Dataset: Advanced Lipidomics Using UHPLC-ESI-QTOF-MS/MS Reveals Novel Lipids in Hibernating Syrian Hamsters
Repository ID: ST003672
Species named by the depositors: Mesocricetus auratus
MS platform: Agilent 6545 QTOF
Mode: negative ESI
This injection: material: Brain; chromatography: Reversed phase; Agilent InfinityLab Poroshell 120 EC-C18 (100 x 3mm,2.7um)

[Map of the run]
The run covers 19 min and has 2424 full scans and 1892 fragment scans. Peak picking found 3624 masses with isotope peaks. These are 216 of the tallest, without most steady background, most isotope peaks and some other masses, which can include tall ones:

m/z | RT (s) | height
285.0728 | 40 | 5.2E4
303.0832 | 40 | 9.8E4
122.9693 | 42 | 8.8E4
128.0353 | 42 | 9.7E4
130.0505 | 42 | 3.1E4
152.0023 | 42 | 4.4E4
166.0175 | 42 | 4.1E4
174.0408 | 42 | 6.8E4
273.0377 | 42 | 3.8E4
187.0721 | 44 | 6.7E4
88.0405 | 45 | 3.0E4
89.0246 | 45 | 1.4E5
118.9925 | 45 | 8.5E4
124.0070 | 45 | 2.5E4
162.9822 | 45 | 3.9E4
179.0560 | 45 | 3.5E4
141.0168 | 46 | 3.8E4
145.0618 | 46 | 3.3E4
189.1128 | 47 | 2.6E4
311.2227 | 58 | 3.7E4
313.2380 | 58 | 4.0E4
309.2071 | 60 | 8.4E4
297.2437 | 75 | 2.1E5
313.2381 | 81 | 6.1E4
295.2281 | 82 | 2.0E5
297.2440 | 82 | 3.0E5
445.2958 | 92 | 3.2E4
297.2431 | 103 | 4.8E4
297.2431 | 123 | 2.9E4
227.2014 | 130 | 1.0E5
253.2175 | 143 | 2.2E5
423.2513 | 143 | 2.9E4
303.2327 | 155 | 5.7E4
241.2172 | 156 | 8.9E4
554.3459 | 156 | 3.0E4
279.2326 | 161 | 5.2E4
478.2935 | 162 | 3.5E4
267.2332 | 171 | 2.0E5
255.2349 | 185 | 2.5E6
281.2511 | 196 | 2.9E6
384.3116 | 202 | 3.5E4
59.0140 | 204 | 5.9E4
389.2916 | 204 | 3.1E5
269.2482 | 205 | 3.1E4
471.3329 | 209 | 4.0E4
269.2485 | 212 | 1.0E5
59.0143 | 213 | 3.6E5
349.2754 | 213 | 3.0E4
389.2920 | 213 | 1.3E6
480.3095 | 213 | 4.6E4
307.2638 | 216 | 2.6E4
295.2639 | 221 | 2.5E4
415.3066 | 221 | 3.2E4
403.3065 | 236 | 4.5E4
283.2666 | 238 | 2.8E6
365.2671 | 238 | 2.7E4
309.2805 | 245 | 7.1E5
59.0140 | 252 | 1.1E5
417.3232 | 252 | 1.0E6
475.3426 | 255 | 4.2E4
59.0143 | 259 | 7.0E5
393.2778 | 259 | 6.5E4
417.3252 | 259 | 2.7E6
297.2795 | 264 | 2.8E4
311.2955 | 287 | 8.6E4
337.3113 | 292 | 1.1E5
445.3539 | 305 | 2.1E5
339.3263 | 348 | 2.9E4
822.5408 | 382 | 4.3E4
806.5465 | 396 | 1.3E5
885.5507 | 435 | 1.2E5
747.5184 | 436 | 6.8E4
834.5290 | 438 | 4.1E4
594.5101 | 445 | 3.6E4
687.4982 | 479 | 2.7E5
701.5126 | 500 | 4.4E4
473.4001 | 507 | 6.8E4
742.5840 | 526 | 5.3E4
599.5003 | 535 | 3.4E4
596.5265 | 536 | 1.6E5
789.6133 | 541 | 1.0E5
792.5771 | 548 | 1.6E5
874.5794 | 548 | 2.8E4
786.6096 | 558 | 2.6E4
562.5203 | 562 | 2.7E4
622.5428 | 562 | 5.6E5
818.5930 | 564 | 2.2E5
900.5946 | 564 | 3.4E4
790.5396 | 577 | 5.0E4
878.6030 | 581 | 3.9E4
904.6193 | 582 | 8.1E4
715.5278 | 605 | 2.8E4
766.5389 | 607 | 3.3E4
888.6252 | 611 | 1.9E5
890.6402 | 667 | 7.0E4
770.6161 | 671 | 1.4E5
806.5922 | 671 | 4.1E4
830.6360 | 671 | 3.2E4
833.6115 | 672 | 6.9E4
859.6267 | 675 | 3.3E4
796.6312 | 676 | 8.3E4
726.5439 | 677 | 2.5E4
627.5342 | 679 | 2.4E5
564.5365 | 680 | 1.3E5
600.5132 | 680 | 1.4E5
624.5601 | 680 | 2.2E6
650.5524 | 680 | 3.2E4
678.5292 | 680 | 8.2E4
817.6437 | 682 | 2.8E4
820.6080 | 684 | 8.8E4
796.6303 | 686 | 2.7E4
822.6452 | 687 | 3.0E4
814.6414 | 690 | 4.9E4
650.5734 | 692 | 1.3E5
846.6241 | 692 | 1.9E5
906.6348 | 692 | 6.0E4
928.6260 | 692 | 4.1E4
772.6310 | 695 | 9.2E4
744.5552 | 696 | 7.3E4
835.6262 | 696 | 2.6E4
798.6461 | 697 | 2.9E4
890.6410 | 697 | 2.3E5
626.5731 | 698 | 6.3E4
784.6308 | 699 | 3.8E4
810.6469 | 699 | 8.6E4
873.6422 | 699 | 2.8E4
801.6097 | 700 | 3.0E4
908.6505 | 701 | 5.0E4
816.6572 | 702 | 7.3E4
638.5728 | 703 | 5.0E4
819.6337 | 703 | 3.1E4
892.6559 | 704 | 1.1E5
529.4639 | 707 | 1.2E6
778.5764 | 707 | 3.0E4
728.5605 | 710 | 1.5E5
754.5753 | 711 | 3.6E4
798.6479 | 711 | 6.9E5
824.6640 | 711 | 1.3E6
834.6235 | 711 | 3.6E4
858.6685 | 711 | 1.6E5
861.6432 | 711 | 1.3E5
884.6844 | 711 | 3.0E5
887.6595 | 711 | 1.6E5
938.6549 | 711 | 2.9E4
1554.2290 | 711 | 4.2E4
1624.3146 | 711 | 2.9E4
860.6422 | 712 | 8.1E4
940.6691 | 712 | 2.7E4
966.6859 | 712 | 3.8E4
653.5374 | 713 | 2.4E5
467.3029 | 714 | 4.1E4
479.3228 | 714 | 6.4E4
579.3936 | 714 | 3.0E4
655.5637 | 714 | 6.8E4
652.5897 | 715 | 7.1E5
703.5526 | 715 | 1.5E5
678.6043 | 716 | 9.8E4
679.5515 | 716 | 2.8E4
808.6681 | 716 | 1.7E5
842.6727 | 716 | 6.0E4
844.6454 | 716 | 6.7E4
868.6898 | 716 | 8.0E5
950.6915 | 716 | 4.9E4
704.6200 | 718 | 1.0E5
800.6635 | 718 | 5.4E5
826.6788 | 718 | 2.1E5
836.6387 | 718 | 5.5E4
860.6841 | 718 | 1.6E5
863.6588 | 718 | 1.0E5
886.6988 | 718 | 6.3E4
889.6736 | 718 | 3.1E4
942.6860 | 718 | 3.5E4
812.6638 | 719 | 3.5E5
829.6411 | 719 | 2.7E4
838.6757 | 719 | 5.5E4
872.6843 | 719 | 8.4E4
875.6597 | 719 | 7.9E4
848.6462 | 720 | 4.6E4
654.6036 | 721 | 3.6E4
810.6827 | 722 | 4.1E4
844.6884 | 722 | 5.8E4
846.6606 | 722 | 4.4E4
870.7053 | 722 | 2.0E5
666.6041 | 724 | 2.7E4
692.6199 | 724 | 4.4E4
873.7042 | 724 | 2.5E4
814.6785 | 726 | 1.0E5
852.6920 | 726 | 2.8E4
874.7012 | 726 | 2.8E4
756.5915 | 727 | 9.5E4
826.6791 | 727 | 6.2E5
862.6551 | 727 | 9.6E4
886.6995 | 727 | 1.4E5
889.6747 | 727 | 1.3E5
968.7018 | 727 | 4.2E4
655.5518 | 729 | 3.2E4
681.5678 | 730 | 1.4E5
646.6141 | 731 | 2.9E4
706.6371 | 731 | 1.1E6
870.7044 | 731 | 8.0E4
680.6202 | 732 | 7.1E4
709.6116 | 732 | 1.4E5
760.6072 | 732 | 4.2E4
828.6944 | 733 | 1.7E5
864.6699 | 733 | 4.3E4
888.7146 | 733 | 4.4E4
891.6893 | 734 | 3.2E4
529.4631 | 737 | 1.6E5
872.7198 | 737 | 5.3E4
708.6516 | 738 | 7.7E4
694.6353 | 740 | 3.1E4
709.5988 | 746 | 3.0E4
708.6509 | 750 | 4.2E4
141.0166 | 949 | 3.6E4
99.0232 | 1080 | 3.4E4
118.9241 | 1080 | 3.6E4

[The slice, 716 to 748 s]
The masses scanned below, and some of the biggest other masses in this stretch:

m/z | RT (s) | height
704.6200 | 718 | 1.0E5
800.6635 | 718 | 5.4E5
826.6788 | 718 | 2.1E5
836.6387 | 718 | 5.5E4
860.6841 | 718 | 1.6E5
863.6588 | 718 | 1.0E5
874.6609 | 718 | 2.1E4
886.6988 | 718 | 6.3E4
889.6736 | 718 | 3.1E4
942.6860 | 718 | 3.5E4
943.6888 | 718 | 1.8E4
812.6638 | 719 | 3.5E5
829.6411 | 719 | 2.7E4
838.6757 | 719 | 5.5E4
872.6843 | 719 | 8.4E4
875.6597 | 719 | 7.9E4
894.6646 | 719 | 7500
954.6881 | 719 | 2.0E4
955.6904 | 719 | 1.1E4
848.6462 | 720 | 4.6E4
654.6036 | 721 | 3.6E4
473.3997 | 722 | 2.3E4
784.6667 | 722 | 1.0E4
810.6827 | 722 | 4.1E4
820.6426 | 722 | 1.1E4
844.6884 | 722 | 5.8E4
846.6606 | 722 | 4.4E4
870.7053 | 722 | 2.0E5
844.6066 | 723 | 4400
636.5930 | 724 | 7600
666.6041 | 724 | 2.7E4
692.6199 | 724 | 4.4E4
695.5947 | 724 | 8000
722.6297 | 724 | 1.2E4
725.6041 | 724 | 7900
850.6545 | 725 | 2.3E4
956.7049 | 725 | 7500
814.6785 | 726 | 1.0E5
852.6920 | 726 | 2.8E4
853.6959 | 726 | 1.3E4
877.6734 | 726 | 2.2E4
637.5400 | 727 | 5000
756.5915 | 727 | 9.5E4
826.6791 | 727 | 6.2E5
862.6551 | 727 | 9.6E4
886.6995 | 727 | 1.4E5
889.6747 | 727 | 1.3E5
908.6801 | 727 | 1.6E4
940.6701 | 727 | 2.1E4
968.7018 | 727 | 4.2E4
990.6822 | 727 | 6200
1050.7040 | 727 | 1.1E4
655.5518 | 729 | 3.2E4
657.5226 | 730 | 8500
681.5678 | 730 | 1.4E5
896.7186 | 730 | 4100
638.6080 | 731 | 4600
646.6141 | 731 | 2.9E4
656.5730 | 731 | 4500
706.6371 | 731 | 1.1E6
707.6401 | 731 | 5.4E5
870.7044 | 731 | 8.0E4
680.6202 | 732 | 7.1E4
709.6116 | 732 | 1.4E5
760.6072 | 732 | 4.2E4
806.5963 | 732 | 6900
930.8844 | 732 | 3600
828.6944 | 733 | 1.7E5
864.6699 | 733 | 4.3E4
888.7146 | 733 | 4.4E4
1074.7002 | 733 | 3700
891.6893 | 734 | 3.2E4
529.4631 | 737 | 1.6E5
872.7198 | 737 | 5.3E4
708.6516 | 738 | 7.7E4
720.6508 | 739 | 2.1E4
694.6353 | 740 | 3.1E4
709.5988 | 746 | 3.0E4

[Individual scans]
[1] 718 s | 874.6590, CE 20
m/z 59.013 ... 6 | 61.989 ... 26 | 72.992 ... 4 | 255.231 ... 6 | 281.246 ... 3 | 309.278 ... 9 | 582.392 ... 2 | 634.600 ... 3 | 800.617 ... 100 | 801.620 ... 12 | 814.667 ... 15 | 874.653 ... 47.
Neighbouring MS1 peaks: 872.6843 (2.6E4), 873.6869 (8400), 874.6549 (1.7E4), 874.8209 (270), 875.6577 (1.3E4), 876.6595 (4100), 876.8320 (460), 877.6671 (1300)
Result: Ion formula probably C48H93NO10P-. Confidence 0.81.
Annotated peaks:
  59.013 = C2H3O2-
  255.231 = C16H31O2-
  309.278 = C20H37O2-
  874.653 = C48H93NO10P- precursor

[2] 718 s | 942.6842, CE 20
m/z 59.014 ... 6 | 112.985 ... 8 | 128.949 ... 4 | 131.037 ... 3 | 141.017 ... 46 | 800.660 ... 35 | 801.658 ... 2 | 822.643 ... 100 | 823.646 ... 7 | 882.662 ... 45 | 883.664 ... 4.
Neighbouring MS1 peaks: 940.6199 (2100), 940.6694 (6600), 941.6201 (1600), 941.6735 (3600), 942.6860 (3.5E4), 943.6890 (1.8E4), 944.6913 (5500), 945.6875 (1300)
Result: Neutral losses: C2H4O2 to 882.662.

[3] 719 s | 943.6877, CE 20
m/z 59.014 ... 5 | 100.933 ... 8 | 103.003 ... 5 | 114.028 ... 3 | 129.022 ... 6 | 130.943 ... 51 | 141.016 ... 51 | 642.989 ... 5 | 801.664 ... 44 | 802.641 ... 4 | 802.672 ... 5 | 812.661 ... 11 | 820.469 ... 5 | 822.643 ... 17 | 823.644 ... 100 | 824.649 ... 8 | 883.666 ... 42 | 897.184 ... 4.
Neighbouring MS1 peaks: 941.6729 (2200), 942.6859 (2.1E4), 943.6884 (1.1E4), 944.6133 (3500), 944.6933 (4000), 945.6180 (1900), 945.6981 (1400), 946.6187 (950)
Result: Neutral losses: C2H4O2 to 883.666.

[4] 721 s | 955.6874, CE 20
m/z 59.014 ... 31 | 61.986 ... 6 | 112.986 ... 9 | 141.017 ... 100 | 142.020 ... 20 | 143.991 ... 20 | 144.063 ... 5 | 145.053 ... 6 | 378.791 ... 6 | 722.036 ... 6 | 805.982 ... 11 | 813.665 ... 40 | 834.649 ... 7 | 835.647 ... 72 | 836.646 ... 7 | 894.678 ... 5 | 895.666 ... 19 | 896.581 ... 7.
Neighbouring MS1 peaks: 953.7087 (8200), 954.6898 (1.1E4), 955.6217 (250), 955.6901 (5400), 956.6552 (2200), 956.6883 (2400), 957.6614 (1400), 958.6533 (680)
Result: Neutral losses: C2H4O2 to 895.666.

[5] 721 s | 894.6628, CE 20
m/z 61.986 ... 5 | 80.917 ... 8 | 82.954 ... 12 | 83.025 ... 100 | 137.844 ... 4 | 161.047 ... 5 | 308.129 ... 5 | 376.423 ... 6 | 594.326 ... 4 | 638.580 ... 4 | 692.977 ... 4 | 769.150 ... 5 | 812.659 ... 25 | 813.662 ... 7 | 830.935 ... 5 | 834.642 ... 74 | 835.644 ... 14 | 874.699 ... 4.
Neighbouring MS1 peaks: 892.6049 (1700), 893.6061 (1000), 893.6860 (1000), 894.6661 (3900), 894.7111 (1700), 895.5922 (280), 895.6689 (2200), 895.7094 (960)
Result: Neutral losses: C2H4O2 to 834.642.

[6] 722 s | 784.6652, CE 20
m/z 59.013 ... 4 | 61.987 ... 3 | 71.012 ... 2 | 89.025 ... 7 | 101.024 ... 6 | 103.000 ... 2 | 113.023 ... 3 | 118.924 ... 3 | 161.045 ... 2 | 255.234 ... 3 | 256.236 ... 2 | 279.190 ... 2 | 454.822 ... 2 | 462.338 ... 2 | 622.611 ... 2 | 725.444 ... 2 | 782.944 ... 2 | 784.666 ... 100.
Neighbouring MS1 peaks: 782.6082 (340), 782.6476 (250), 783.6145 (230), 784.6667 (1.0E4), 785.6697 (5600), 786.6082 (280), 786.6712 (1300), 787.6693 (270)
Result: Ion formula probably C46H90NO8-. Confidence 0.57.
Annotated peaks:
  59.013 = C2H3O2-
  71.012 = C3H3O2-
  89.025 = C3H5O3-
  101.024 = C4H5O3-
  113.023 = C5H5O3-
  161.045 = C6H9O5-
  255.234 = C16H31O2-
  462.338 = C24H48NO7-
  622.611 = C40H80NO3-
  784.666 = C46H90NO8- precursor

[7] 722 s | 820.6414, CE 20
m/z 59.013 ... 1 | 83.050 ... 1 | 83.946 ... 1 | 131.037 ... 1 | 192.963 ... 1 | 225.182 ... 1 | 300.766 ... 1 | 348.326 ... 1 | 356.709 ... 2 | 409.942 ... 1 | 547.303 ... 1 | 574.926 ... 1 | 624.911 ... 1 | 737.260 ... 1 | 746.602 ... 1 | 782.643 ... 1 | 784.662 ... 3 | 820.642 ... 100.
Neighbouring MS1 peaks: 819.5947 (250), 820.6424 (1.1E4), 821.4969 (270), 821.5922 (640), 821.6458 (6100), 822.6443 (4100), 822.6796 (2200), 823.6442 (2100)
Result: Elutes with scan 6, and together they fit one molecule, C46H91NO8, as [M-H]- there and [M+Cl]- here. Without that clue: Neutral losses: HCl to 784.662.

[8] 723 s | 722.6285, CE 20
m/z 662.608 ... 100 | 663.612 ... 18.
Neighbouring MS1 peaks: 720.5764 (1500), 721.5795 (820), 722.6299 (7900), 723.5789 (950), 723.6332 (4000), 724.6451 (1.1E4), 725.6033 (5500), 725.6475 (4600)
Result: Tentatively the lipid Cer 42:2;O3 (C42H81NO4, [M+CH3COO]-). Confidence 0.65.
Annotated peaks:
  662.608 = C42H80NO4- (C2H4O2 lost)

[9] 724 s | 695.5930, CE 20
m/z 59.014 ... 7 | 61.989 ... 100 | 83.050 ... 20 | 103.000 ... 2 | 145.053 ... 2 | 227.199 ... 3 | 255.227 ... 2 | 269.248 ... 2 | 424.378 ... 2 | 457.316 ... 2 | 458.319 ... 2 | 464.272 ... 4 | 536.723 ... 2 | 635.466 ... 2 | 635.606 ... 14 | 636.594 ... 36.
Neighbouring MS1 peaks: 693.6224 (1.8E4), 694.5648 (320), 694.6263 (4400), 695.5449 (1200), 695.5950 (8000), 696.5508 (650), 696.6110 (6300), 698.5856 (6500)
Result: Tentative formulas, best first: C41H79N2O6-, score 0.11.

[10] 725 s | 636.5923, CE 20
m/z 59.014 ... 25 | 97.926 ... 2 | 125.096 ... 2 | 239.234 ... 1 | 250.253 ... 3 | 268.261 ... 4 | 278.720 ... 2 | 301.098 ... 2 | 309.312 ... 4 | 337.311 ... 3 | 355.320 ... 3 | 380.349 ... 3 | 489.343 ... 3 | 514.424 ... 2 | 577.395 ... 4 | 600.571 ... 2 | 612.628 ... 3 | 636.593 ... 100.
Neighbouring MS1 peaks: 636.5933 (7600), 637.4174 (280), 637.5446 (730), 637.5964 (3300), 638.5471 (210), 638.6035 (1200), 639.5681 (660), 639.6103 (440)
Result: Ion formula probably C40H78NO4-. Confidence 0.79.
Annotated peaks:
  59.014 = C2H3O2-
  125.096 = C8H13O-
  250.253 = C17H32N-
  268.261 = C17H34NO-
  309.312 = C21H41O-
  337.311 = C22H41O2-
  355.320 = C22H43O3-
  380.349 = C24H46NO2-
  600.571 = C40H74NO2- (2 H2O lost)
  636.593 = C40H78NO4- precursor

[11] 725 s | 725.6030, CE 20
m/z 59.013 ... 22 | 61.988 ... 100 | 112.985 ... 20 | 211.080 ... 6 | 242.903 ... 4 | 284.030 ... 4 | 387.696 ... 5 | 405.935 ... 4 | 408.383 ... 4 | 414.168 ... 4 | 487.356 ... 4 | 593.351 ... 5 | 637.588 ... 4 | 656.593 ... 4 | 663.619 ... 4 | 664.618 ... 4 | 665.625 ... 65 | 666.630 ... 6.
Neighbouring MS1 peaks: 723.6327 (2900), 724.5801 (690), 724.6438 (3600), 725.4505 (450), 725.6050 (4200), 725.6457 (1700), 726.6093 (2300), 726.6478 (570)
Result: Appears at about the same time as scan 8, and together they fit one molecule, C42H81NO4, as [M+CH3COO]- there and [M+NO3]- here. From this scan alone: Tentative formulas, best first: C42H81N2O7-, score 0.29.

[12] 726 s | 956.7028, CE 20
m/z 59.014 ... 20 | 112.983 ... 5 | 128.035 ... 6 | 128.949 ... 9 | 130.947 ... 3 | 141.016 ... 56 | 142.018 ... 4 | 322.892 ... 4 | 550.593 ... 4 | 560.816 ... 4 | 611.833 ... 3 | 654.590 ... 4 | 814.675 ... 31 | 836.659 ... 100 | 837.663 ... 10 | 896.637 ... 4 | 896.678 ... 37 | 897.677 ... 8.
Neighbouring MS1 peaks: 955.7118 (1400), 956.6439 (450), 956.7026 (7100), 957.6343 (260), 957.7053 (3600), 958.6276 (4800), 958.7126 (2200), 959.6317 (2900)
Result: Neutral losses: C2H4O2 to 896.678.

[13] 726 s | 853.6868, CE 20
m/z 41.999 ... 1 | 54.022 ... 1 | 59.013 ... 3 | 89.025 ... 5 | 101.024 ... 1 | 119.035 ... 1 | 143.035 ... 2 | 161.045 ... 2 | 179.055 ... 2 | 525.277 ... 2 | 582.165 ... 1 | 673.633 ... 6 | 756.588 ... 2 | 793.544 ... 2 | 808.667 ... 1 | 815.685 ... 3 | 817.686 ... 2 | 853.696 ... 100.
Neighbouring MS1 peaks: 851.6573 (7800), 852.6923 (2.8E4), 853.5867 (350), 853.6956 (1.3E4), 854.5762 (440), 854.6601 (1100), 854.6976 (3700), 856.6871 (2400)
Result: Neutral losses: CH3NO to 808.667.

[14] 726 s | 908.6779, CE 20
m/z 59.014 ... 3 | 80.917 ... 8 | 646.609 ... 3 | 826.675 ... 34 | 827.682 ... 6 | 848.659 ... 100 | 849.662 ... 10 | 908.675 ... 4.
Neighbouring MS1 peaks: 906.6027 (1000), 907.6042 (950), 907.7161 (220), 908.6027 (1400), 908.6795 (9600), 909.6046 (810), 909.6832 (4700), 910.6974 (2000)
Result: Neutral losses: C2H4O2 to 848.659. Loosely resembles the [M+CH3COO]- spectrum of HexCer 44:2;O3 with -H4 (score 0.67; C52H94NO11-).

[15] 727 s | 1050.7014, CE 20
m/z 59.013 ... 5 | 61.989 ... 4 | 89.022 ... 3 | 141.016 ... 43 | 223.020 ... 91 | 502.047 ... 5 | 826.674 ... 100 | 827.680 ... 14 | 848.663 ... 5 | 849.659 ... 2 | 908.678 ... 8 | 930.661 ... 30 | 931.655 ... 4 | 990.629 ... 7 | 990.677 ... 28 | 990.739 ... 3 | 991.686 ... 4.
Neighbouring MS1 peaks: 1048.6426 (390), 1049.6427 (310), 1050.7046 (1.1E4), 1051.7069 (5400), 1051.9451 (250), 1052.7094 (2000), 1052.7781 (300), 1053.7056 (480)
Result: Ion formula probably C58H101NO13P-. This ion alone may not settle the call. Confidence 0.75.
Annotated peaks:
  59.013 = C2H3O2-
  990.677 = C56H97NO11P- (C2H4O2 lost)

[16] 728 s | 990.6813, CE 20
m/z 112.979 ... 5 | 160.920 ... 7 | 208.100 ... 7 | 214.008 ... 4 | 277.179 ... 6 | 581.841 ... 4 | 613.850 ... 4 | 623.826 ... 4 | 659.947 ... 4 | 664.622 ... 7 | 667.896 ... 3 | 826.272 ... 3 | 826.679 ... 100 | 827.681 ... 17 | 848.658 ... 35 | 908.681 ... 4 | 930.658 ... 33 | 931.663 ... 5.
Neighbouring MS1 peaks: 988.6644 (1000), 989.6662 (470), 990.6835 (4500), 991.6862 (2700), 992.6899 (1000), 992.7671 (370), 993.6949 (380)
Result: Comes out with scan 15, which has this ion among its fragments, so it may be a piece broken off in the ion source. Without that clue: Ion formula probably C56H97NO11P-.

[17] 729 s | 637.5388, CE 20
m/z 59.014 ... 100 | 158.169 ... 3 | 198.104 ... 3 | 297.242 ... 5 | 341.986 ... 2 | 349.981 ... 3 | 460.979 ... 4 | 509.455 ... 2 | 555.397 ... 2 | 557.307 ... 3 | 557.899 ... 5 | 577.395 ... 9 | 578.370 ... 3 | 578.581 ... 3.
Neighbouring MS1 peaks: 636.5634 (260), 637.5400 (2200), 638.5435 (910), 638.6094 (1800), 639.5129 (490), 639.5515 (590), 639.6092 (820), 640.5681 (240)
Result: Tentative formulas, best first: C39H73O6-, score 0.58. If right, neutral C39H74O6, [M-H]-. Assuming C39H73O6-: peaks explained: 297.242 C18H33O3-, 59.014 C2H3O2-.

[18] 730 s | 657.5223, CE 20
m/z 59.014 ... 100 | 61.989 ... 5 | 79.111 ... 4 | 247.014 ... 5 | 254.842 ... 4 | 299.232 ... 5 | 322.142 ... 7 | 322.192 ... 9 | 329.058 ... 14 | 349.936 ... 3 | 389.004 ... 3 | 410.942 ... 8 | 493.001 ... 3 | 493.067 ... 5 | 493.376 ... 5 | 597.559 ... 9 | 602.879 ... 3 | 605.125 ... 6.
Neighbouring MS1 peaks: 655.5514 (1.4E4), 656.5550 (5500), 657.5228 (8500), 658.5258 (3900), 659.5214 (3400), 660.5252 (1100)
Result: Tentative formulas, best first: C40H69N2O5-, score 0.14; C37H73N2O5S-, score 0.11.

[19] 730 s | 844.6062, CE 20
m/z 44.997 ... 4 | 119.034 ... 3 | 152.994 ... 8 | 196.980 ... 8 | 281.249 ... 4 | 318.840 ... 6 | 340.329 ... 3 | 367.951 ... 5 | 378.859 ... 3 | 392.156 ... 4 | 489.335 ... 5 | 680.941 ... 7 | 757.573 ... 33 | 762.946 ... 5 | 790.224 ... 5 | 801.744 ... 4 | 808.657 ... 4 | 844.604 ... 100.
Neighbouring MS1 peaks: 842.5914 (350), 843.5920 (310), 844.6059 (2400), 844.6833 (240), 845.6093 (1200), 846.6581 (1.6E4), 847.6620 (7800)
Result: Ion formula probably C46H87NO10P-. Confidence 0.82.
Annotated peaks:
  44.997 = CHO2-
  119.034 = C4H7O4-
  152.994 = C3H6O5P-
  281.249 = C18H33O2-
  489.335 = C26H50O6P-
  757.573 = C43H82O8P- (C3H5NO2 lost)
  844.604 = C46H87NO10P- precursor

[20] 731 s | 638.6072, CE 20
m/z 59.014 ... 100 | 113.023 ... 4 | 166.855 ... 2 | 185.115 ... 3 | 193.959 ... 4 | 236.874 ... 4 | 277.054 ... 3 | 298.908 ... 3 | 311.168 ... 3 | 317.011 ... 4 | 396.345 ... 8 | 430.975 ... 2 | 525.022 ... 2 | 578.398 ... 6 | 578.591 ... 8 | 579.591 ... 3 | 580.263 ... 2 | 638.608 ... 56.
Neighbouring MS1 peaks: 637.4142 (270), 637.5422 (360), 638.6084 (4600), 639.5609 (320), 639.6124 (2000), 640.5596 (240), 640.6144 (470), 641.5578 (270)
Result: Ion formula probably C40H80NO4-. Confidence 0.53.
Annotated peaks:
  59.014 = C2H3O2-
  396.345 = C24H46NO3-
  578.591 = C38H76NO2- (C2H4O2 lost)
  638.608 = C40H80NO4- precursor

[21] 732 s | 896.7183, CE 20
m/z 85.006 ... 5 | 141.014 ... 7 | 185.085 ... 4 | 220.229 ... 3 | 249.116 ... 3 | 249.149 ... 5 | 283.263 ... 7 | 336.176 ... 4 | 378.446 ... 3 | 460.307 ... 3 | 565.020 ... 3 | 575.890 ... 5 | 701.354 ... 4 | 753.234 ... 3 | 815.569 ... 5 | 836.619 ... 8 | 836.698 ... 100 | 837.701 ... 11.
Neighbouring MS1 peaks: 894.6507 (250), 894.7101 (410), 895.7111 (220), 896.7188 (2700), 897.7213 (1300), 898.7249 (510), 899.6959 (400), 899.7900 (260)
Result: Probably HexCer 44:2;O2, C50H95NO8, as [M+CH3COO]-. Confidence 0.74.
Annotated peaks:
  249.149 = C15H21O3-
  283.263 = C18H35O2-
  836.698 = C50H94NO8- (C2H4O2 lost)

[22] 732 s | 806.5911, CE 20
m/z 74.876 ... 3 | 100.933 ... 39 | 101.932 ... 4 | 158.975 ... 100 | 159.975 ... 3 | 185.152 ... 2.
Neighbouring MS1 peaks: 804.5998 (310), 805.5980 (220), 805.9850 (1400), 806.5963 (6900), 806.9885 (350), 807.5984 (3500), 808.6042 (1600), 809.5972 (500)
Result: Ion formula probably C43H85NO10P-. Some main peaks are unassigned, so the spectrum may be mixed.

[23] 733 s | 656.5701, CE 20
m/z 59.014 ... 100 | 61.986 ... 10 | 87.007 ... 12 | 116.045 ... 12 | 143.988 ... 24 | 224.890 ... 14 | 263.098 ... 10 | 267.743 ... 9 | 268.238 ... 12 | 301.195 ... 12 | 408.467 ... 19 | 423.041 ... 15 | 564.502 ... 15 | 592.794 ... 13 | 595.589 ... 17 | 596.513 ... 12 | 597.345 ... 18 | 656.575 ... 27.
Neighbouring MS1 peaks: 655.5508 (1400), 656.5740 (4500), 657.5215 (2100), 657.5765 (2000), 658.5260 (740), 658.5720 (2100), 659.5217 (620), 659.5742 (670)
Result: No annotation.

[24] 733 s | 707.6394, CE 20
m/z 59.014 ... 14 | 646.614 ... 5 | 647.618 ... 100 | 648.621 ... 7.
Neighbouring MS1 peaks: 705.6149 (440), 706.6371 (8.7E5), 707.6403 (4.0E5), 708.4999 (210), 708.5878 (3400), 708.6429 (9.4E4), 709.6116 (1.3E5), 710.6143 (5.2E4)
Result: Neutral losses: C2H4O2 to 647.618.

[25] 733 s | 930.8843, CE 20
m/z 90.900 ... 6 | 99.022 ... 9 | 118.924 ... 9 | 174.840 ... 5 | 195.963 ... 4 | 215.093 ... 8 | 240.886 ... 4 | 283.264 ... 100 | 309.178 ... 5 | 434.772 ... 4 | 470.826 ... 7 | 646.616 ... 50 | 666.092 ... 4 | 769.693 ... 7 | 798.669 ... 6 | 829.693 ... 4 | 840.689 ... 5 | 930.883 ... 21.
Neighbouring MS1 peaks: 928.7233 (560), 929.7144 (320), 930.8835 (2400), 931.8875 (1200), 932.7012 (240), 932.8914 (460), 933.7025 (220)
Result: Ion formula probably C60H116NO5-. Confidence 0.66.
Annotated peaks:
  215.093 = C10H15O5-
  283.264 = C18H35O2-
  646.616 = C42H80NO3-
  930.883 = C60H116NO5- precursor

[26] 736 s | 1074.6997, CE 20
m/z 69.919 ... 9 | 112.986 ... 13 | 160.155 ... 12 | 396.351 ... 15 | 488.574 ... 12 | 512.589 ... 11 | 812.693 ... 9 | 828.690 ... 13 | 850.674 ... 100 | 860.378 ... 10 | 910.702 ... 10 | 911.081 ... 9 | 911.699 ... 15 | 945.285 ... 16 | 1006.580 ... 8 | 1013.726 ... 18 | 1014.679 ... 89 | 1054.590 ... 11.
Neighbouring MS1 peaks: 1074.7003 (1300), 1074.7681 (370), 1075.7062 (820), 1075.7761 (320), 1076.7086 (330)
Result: Neutral losses: C2H4O2 to 1014.679.

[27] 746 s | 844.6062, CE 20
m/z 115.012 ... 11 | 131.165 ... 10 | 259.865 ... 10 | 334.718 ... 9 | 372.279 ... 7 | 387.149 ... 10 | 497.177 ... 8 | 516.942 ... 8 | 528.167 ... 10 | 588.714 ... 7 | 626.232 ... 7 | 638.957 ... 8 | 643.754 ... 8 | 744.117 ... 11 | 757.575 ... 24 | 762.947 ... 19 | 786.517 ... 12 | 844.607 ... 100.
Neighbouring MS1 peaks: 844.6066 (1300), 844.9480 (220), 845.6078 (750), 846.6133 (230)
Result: Ion formula probably C46H87NO10P-.

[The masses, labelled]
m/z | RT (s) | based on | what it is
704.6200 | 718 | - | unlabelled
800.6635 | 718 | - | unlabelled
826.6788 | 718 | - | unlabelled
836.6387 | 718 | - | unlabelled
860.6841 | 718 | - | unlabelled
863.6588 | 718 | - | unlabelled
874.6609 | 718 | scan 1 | tentatively C48H93NO10P-
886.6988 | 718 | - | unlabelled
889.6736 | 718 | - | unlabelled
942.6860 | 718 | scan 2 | unlabelled
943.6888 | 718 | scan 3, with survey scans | probably an isotope peak of 942.6860
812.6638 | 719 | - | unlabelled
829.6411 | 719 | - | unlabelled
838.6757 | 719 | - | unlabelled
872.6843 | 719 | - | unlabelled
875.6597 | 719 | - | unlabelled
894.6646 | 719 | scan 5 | unlabelled
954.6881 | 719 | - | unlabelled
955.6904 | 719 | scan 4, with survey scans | probably an isotope peak of 954.6881
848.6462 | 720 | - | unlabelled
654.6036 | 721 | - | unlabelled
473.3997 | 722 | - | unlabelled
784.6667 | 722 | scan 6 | tentatively C46H90NO8-, which with 844.6884 and 820.6426 fits [M-H]- of C46H91NO8
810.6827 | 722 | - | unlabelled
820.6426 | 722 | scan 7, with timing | probably [M+Cl]- of the molecule that gives 784.6667 (tentatively C46H91NO8)
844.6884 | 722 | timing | probably [M+CH3COO]- of the molecule that gives 784.6667 (tentatively C46H91NO8)
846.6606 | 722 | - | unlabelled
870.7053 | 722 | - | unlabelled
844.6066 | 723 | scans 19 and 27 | tentatively C46H87NO10P-
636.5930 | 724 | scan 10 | tentatively C40H78NO4-
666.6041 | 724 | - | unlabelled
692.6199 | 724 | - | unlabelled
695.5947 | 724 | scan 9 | unlabelled
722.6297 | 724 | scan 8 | tentatively Cer 42:2;O3, C42H81NO4 [M+CH3COO]-
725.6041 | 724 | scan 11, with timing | probably [M+NO3]- of the molecule that gives 722.6297 (tentatively Cer 42:2;O3)
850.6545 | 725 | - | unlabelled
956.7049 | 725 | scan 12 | unlabelled
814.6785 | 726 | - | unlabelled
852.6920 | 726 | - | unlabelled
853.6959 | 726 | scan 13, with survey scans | probably an isotope peak of 852.6920
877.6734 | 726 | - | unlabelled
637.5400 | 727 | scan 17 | unlabelled
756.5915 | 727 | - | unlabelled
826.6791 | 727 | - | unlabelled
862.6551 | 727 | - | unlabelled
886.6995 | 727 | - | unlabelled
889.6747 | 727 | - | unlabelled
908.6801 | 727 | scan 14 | unlabelled
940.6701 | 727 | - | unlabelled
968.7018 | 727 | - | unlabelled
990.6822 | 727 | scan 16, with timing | C56H97NO11P-, probably an in-source fragment of the molecule that gives 1050.7040 (tentatively C58H101NO13P-)
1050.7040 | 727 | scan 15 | tentatively C58H101NO13P-
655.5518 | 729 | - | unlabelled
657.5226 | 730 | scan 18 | unlabelled
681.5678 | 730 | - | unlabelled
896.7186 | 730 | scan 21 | likely HexCer 44:2;O2, C50H95NO8 [M+CH3COO]-
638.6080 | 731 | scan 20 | tentatively C40H80NO4-
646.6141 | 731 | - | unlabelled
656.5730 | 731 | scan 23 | unlabelled
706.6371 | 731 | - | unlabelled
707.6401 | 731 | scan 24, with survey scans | probably an isotope peak of 706.6371
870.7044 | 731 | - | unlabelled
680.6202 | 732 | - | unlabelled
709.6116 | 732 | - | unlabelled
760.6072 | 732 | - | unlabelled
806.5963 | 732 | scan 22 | tentatively C43H85NO10P- (the spectrum may be mixed)
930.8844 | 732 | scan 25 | tentatively C60H116NO5-
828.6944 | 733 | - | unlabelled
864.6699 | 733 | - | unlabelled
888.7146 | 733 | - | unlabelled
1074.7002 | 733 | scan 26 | unlabelled
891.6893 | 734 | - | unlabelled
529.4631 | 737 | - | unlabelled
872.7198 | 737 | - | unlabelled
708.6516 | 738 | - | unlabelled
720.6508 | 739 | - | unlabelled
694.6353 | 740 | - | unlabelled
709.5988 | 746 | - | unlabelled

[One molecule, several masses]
- At 722 s, 3 masses probably come from one molecule, C46H91NO8: 784.6667 [M-H]-, 844.6884 [M+CH3COO]- and 820.6426 [M+Cl]-.
- At 724 s, 2 masses probably come from one molecule, tentatively Cer 42:2;O3 (C42H81NO4): 722.6297 [M+CH3COO]- and 725.6041 [M+NO3]-.